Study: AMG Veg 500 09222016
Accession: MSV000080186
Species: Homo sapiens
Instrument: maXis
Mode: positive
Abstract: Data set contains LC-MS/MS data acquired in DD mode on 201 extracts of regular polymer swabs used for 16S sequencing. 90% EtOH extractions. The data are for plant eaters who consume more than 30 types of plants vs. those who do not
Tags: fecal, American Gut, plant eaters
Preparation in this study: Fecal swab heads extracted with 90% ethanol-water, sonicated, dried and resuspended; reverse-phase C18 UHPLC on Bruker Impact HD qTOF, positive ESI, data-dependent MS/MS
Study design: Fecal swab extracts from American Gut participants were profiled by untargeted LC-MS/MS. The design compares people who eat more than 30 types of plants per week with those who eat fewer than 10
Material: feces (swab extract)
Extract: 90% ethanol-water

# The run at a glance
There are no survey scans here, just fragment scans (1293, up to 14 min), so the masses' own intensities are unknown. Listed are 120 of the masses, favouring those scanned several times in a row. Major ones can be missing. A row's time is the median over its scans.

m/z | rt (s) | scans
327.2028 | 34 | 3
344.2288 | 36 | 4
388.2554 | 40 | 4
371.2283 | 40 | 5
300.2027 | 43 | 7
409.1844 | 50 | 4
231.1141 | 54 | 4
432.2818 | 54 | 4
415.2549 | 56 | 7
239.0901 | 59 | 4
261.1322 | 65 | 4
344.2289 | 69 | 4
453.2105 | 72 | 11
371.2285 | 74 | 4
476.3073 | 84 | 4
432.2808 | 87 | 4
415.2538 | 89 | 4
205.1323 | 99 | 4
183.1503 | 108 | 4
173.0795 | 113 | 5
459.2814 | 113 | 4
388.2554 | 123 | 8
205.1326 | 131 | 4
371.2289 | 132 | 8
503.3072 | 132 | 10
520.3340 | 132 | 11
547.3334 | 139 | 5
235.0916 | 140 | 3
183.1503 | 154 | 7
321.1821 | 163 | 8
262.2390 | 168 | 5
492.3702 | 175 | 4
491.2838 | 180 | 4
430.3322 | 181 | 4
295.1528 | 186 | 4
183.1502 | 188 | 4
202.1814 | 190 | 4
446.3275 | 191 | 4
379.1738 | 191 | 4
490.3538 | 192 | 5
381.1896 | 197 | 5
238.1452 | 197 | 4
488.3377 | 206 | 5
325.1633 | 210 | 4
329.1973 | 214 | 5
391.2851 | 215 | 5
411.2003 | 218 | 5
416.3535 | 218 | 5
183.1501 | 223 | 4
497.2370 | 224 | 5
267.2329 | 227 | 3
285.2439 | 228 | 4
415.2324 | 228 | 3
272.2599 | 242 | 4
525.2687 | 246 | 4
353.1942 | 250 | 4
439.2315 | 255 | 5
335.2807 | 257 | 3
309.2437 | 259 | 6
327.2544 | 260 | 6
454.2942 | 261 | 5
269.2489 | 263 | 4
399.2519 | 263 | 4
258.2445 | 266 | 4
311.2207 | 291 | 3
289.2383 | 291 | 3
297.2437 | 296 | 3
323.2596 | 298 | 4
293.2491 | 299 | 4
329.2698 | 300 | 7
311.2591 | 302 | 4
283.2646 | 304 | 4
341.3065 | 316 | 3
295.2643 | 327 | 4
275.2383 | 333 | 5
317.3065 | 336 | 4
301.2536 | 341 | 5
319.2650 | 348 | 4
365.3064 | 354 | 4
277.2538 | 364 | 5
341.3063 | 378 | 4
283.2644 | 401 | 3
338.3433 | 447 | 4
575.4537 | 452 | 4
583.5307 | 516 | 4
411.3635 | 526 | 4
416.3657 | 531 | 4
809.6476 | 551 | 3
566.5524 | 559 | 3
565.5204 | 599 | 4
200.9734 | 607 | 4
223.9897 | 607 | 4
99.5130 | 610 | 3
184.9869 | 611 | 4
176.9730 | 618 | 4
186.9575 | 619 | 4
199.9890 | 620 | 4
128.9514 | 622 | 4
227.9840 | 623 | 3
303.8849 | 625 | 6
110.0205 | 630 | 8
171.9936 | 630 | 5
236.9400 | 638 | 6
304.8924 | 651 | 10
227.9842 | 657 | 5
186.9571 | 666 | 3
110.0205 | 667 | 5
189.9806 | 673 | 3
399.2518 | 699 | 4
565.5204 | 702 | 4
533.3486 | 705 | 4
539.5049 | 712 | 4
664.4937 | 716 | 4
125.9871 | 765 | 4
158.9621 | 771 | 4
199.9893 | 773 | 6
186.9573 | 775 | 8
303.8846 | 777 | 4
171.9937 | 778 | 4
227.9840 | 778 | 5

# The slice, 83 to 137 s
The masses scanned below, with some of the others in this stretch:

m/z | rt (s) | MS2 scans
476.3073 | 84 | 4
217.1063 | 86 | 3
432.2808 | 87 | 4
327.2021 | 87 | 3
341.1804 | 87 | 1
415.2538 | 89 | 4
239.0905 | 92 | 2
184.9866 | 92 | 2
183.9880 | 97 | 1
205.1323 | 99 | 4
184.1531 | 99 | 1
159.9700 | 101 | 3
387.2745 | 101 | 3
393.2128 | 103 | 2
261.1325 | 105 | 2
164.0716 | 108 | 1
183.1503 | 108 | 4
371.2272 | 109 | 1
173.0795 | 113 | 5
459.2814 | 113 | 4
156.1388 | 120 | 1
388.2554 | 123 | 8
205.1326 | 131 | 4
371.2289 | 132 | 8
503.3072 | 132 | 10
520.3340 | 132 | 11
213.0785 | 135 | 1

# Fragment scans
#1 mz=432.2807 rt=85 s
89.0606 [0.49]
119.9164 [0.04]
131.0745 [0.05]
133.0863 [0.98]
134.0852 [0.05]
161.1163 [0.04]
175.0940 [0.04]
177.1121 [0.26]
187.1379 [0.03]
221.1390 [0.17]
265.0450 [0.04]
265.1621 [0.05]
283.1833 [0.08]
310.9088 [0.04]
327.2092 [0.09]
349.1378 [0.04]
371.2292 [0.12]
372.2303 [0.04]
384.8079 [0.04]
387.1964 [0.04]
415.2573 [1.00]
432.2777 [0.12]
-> By mass alone: 133.0863 C6H13O3+, 89.0606 C4H9O2+. Commonly read as 133.0863 (polyethylene glycol unit), 89.0606 (polyethylene glycol unit), though other structures fit. No confident formula. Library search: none.

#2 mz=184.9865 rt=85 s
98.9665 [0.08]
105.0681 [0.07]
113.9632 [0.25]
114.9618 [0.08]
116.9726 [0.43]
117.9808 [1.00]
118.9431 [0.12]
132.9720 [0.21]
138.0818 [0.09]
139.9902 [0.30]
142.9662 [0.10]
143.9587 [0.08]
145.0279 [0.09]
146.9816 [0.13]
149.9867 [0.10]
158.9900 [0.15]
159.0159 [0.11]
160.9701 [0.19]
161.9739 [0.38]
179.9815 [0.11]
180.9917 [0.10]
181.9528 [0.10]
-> Likely inorganic or metal-containing ion. (p = 0.65)

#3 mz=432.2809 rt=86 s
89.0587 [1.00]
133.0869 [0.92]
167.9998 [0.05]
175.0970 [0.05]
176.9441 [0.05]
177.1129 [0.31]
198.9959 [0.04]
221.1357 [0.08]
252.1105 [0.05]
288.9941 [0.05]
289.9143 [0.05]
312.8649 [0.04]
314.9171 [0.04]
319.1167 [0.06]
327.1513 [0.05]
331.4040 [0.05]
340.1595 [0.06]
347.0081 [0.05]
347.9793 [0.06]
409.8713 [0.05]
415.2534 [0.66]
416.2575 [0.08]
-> Tentative composition C18H42NO10+. This spectrum alone may not be enough to confirm it. (p = 0.64).
Candidates for C18H38O10 [M+NH4]+, with the chance of each: Nonaethylene glycol, OCCOCCOCCOCCOCCOCCOCCOCCOCCO: 0.41; not listed: 0.59
Peak formulas, by exact mass: 415.2534 C18H39O10+ loss of NH3; 177.1129 C8H17O4+; 175.0970 C8H15O4+; 133.0869 C6H13O3+

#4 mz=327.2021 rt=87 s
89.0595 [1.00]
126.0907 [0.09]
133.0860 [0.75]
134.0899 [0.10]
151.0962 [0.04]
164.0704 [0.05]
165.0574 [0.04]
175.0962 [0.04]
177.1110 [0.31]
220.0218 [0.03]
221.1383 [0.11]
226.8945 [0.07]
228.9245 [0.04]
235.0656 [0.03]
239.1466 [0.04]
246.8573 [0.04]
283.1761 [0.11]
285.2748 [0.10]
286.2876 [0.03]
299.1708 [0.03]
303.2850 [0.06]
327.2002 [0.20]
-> Best structure, with high confidence: heptaethylene glycol, OCCOCCOCCOCCOCCOCCOCCO (C14H30O8, [M+H]+). This scan alone may not settle the call. (p = 0.91).
Candidates for C14H30O8 [M+H]+, with the chance of each: heptaethylene glycol, OCCOCCOCCOCCOCCOCCOCCO: 0.91; not listed: 0.09
Peak formulas, by exact mass: 327.2002 precursor; 283.1761 C12H27O7+ loss of C2H4O; 221.1383 C10H21O5+ from *CCOCCOCCOCCOCCO; 175.0962 C8H15O4+; 151.0962 C6H15O4+ from *OCCOCCOCCO; 133.0860 C6H13O3+ from *CCOCCOCCO; 89.0595 C4H9O2+ from *CCOCCO

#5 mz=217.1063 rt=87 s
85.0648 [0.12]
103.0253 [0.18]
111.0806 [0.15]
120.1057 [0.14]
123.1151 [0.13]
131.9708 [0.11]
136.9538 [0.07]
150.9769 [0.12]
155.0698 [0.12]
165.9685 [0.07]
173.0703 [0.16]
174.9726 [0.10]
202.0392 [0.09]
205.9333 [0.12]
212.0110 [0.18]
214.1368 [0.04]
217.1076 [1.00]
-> Losses from the precursor: C5H8O4 to 85.0648. By mass alone: 111.0806 C7H11O+, 85.0648 C5H9O+. No confident formula. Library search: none.

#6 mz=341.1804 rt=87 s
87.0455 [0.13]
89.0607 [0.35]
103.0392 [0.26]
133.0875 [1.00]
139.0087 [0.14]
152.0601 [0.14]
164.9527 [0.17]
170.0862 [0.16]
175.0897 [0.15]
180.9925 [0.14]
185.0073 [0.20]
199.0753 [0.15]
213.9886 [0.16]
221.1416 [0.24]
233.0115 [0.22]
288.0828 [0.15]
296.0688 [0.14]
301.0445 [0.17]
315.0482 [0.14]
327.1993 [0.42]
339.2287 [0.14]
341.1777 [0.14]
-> By mass alone: 103.0392 C4H7O3+. No confident formula. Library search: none.

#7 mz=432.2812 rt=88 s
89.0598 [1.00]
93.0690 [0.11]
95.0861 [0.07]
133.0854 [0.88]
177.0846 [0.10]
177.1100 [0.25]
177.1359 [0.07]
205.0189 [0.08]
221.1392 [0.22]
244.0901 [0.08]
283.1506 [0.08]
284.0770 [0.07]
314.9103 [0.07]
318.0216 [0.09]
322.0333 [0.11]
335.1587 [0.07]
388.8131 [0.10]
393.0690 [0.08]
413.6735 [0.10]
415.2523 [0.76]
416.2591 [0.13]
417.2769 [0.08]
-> Tentative composition C18H42NO10+. (p = 0.61).
Peak formulas, by exact mass: 221.1392 C10H21O5+; 133.0854 C6H13O3+; 95.0861 C7H11+; 89.0598 C4H9O2+

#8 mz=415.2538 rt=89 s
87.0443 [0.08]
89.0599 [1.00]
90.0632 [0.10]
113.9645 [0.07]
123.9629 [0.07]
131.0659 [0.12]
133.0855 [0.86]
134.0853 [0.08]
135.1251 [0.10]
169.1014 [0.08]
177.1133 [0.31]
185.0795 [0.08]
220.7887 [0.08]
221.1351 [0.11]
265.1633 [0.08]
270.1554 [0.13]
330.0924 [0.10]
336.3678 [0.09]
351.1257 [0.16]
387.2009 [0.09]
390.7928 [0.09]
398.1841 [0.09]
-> Tentative composition C18H39O10+. Possibly formed in the source. (p = 0.68).
Peak formulas, by exact mass: 177.1133 C8H17O4+; 169.1014 C13H13+; 133.0855 C6H13O3+; 89.0599 C4H9O2+; 87.0443 C4H7O2+

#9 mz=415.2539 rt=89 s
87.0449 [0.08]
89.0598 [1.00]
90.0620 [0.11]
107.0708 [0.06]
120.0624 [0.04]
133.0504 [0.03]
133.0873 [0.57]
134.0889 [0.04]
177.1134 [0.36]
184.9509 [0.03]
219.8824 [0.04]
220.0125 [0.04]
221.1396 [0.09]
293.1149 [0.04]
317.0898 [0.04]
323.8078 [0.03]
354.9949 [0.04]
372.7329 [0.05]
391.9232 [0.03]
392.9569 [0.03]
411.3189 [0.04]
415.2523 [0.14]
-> Likely Nonaethylene glycol, OCCOCCOCCOCCOCCOCCOCCOCCOCCO (C18H38O10, [M+H]+). This scan alone may not settle the call. (p = 0.77).
Candidates for C18H38O10 [M+H]+, with the chance of each: Nonaethylene glycol, OCCOCCOCCOCCOCCOCCOCCOCCOCCO: 0.77; not listed: 0.23
Peak formulas, by exact mass: 415.2523 precursor; 221.1396 C10H21O5+ from *CCOCCOCCOCCOCCO; 177.1134 C8H17O4+ from *CCOCCOCCOCCO; 107.0708 C4H11O3+ from *OCCOCCO; 89.0598 C4H9O2+ from *CCOCCO; 87.0449 C4H7O2+

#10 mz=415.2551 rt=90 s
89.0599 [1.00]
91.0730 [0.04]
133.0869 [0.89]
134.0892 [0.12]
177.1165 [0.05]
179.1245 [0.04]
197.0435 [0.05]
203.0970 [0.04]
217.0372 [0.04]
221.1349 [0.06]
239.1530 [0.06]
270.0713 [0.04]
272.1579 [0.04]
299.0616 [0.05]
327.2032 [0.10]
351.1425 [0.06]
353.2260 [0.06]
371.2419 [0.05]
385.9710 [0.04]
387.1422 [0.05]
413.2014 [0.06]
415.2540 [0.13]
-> Likely Nonaethylene glycol, OCCOCCOCCOCCOCCOCCOCCOCCOCCO (C18H38O10, [M+H]+). This scan alone may not settle the call. (p = 0.77).
Candidates for C18H38O10 [M+H]+, with the chance of each: Nonaethylene glycol, OCCOCCOCCOCCOCCOCCOCCOCCOCCO: 0.77; not listed: 0.23
Peak formulas, by exact mass: 415.2540 precursor; 327.2032 C14H31O8+ from *OCCOCCOCCOCCOCCOCCOCCO; 133.0869 C6H13O3+ from *CCOCCOCCO; 89.0599 C4H9O2+ from *CCOCCO

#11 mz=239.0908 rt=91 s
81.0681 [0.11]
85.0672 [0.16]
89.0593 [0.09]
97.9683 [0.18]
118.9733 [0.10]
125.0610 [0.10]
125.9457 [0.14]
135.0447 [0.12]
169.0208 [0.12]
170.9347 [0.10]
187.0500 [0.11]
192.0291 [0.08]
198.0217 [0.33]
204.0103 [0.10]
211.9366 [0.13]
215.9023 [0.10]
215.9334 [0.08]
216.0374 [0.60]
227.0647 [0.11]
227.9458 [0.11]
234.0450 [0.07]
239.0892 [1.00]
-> By mass alone: 89.0593 C4H9O2+. Commonly read as 89.0593 (polyethylene glycol unit), though other structures fit. No confident formula. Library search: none.

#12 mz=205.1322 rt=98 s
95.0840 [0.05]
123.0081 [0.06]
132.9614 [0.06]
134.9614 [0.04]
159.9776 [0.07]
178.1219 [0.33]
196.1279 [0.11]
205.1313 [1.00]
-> Tentative composition C10H18N2NaO+. This scan alone may not settle the call.

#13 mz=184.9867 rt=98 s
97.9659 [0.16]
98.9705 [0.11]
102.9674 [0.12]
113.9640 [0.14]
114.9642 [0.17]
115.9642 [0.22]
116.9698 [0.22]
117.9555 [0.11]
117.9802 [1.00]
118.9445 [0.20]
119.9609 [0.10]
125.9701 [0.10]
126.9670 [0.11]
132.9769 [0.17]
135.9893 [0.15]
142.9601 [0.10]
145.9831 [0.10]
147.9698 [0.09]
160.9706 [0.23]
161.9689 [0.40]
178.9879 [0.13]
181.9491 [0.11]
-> Likely inorganic or metal-containing ion. (p = 0.65)

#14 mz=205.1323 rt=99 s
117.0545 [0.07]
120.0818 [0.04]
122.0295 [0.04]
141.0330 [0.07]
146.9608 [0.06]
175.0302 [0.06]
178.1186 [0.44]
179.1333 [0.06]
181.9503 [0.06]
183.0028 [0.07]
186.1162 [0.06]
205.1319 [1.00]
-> Tentative composition C10H18N2NaO+. This scan alone may not settle the call.

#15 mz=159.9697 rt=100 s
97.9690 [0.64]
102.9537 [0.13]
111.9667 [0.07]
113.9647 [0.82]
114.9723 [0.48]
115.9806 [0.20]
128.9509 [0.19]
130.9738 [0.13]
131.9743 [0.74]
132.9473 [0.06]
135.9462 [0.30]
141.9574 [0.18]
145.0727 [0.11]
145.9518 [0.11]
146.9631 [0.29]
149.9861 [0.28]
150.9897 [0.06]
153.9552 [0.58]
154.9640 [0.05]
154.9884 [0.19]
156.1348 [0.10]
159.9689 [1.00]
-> Likely inorganic or metal-containing ion. (p = 0.80)

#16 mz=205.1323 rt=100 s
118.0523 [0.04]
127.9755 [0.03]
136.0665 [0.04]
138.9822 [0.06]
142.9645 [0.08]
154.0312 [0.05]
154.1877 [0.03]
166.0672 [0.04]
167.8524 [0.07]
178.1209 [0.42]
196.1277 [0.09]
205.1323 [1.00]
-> Tentative composition C10H18N2NaO+. This scan alone may not settle the call. (p = 0.89).
Peak formulas, by exact mass: 205.1323 precursor; 178.1209 C9H17NNaO+ loss of HCN

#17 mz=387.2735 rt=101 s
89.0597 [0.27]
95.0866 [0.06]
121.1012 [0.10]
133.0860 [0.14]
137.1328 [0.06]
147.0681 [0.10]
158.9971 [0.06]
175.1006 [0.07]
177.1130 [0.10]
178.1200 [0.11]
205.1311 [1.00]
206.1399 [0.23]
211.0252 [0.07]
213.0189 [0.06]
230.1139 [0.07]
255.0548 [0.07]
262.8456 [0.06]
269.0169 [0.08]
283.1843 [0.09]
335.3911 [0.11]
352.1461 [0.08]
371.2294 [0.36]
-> Tentative composition C20H36N4NaO2+. This scan alone may not settle the call. (p = 0.76).
Peak formulas, by exact mass: 205.1311 C10H18N2NaO+; 178.1200 C9H17NNaO+; 137.1328 C10H17+; 121.1012 C9H13+; 95.0866 C7H11+

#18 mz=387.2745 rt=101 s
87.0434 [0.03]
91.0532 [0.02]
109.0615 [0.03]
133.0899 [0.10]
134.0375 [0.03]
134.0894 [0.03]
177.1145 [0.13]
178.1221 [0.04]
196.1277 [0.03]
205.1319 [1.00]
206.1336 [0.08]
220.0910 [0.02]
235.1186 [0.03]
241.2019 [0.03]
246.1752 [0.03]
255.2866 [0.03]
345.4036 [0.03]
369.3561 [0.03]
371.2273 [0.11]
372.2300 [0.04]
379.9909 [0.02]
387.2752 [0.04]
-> Tentative composition C20H36N4NaO2+. This scan alone may not settle the call. (p = 0.76).
Peak formulas, by exact mass: 387.2752 precursor; 205.1319 C10H18N2NaO+

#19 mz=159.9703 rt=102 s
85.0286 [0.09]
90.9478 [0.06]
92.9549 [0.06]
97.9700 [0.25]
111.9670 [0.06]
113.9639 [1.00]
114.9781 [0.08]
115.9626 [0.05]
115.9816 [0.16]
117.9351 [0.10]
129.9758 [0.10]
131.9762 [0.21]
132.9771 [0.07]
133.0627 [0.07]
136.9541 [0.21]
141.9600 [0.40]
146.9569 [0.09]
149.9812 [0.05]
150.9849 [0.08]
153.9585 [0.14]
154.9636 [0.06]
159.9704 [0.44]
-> Tentative composition C4H2NO4S+. (p = 0.88).
Peak formulas, by exact mass: 159.9704 precursor; 141.9600 C4NO3S+ loss of H2O; 131.9762 C3H2NO3S+ loss of CO; 113.9639 C3NO2S+ loss of CH2O2; 97.9700 C3NOS+ loss of CH2O3

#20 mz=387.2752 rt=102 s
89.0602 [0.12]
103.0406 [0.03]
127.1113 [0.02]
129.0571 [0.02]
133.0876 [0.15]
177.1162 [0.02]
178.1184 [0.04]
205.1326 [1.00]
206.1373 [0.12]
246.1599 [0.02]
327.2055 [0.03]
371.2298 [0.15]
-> Tentative composition C20H36N4NaO2+. This scan alone may not settle the call. (p = 0.63).
Peak formulas, by exact mass: 205.1326 C10H18N2NaO+

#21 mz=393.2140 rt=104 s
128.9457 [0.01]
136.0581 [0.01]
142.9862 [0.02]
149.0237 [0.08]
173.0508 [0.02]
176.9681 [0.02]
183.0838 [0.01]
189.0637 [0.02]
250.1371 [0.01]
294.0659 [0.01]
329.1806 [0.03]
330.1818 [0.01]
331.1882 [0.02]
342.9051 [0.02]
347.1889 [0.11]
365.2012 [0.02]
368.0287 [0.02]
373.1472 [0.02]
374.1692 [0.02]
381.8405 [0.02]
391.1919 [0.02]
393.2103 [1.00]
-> No confident formula. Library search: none.

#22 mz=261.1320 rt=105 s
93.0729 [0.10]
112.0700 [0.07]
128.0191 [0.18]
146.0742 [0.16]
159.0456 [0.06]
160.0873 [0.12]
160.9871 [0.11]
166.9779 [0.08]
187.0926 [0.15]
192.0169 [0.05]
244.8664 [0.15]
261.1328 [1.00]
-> Tentative composition C10H22NaO6+. Another ion of the same compound would help confirm this.

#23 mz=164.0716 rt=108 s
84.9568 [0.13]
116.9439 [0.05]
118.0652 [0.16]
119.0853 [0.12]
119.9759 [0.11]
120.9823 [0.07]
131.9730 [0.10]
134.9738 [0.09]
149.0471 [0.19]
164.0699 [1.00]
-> Losses from the precursor: CH2O2 to 118.0652. By mass alone: 118.0652 C8H8N+. No confident formula. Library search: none.

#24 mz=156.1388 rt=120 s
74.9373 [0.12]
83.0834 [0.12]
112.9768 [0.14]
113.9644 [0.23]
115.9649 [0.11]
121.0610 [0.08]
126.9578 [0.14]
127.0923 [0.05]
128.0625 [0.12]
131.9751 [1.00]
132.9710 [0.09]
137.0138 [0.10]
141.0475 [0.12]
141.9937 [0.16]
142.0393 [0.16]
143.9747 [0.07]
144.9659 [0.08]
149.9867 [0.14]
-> Tentative composition C9H18NO+. Much of the strong signal is not assigned to this ion.

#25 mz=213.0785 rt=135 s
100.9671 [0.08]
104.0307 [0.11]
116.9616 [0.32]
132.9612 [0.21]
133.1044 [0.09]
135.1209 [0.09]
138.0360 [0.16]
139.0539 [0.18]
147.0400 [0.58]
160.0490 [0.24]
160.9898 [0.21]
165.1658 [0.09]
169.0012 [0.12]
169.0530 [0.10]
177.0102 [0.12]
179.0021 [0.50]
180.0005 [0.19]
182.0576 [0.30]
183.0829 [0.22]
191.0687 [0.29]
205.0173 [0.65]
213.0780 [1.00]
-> No confident formula. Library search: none.

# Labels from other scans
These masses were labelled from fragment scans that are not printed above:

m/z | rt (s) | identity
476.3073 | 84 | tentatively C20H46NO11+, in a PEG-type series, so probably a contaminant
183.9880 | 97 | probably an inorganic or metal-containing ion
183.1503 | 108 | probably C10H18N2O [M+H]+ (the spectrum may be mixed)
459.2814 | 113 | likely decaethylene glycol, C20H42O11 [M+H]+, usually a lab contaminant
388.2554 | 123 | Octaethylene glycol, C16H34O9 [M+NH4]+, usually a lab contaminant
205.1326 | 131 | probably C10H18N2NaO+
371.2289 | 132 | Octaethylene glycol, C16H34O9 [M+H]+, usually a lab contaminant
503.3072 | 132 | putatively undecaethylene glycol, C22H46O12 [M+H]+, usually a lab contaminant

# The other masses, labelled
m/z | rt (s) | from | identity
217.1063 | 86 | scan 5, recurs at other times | unknown (perhaps background, or a peak's tail)
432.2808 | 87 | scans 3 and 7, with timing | probably [M+NH4]+ of the molecule that gives 415.2538 (likely Nonaethylene glycol), usually a lab contaminant
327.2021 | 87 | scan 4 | likely heptaethylene glycol, C14H30O8 [M+H]+, usually a lab contaminant
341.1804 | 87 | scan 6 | unknown
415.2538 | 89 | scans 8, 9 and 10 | likely Nonaethylene glycol, C18H38O10 [M+H]+, usually a lab contaminant
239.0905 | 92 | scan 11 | unknown
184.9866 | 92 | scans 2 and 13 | probably an inorganic or metal-containing ion
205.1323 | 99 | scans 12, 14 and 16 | tentatively C10H18N2NaO+
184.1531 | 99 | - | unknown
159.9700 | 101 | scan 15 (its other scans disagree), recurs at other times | probably an inorganic or metal-containing ion (perhaps background, or a peak's tail)
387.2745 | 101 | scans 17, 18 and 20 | tentatively C20H36N4NaO2+
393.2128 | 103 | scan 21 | unknown
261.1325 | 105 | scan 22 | tentatively C10H22NaO6+
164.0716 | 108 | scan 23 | unknown
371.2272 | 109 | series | likely an ethoxylated polymer, one of a series 44.026 Da apart in neutral mass
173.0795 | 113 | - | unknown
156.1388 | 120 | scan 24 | tentatively C9H18NO+ (the spectrum may be mixed)
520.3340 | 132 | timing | probably [M+NH4]+ of the molecule that gives 503.3072 (putatively undecaethylene glycol), usually a lab contaminant
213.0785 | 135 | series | likely an ethoxylated polymer, one of a series 44.026 Da apart in neutral mass

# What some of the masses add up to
- At 89 s, 2 masses probably come from one molecule, likely Nonaethylene glycol (C18H38O10), usually a lab contaminant: 415.2538 [M+H]+ and 432.2808 [M+NH4]+.
- At 132 s, 2 masses probably come from one molecule, putatively undecaethylene glycol (C22H46O12), usually a lab contaminant: 503.3072 [M+H]+ and 520.3340 [M+NH4]+.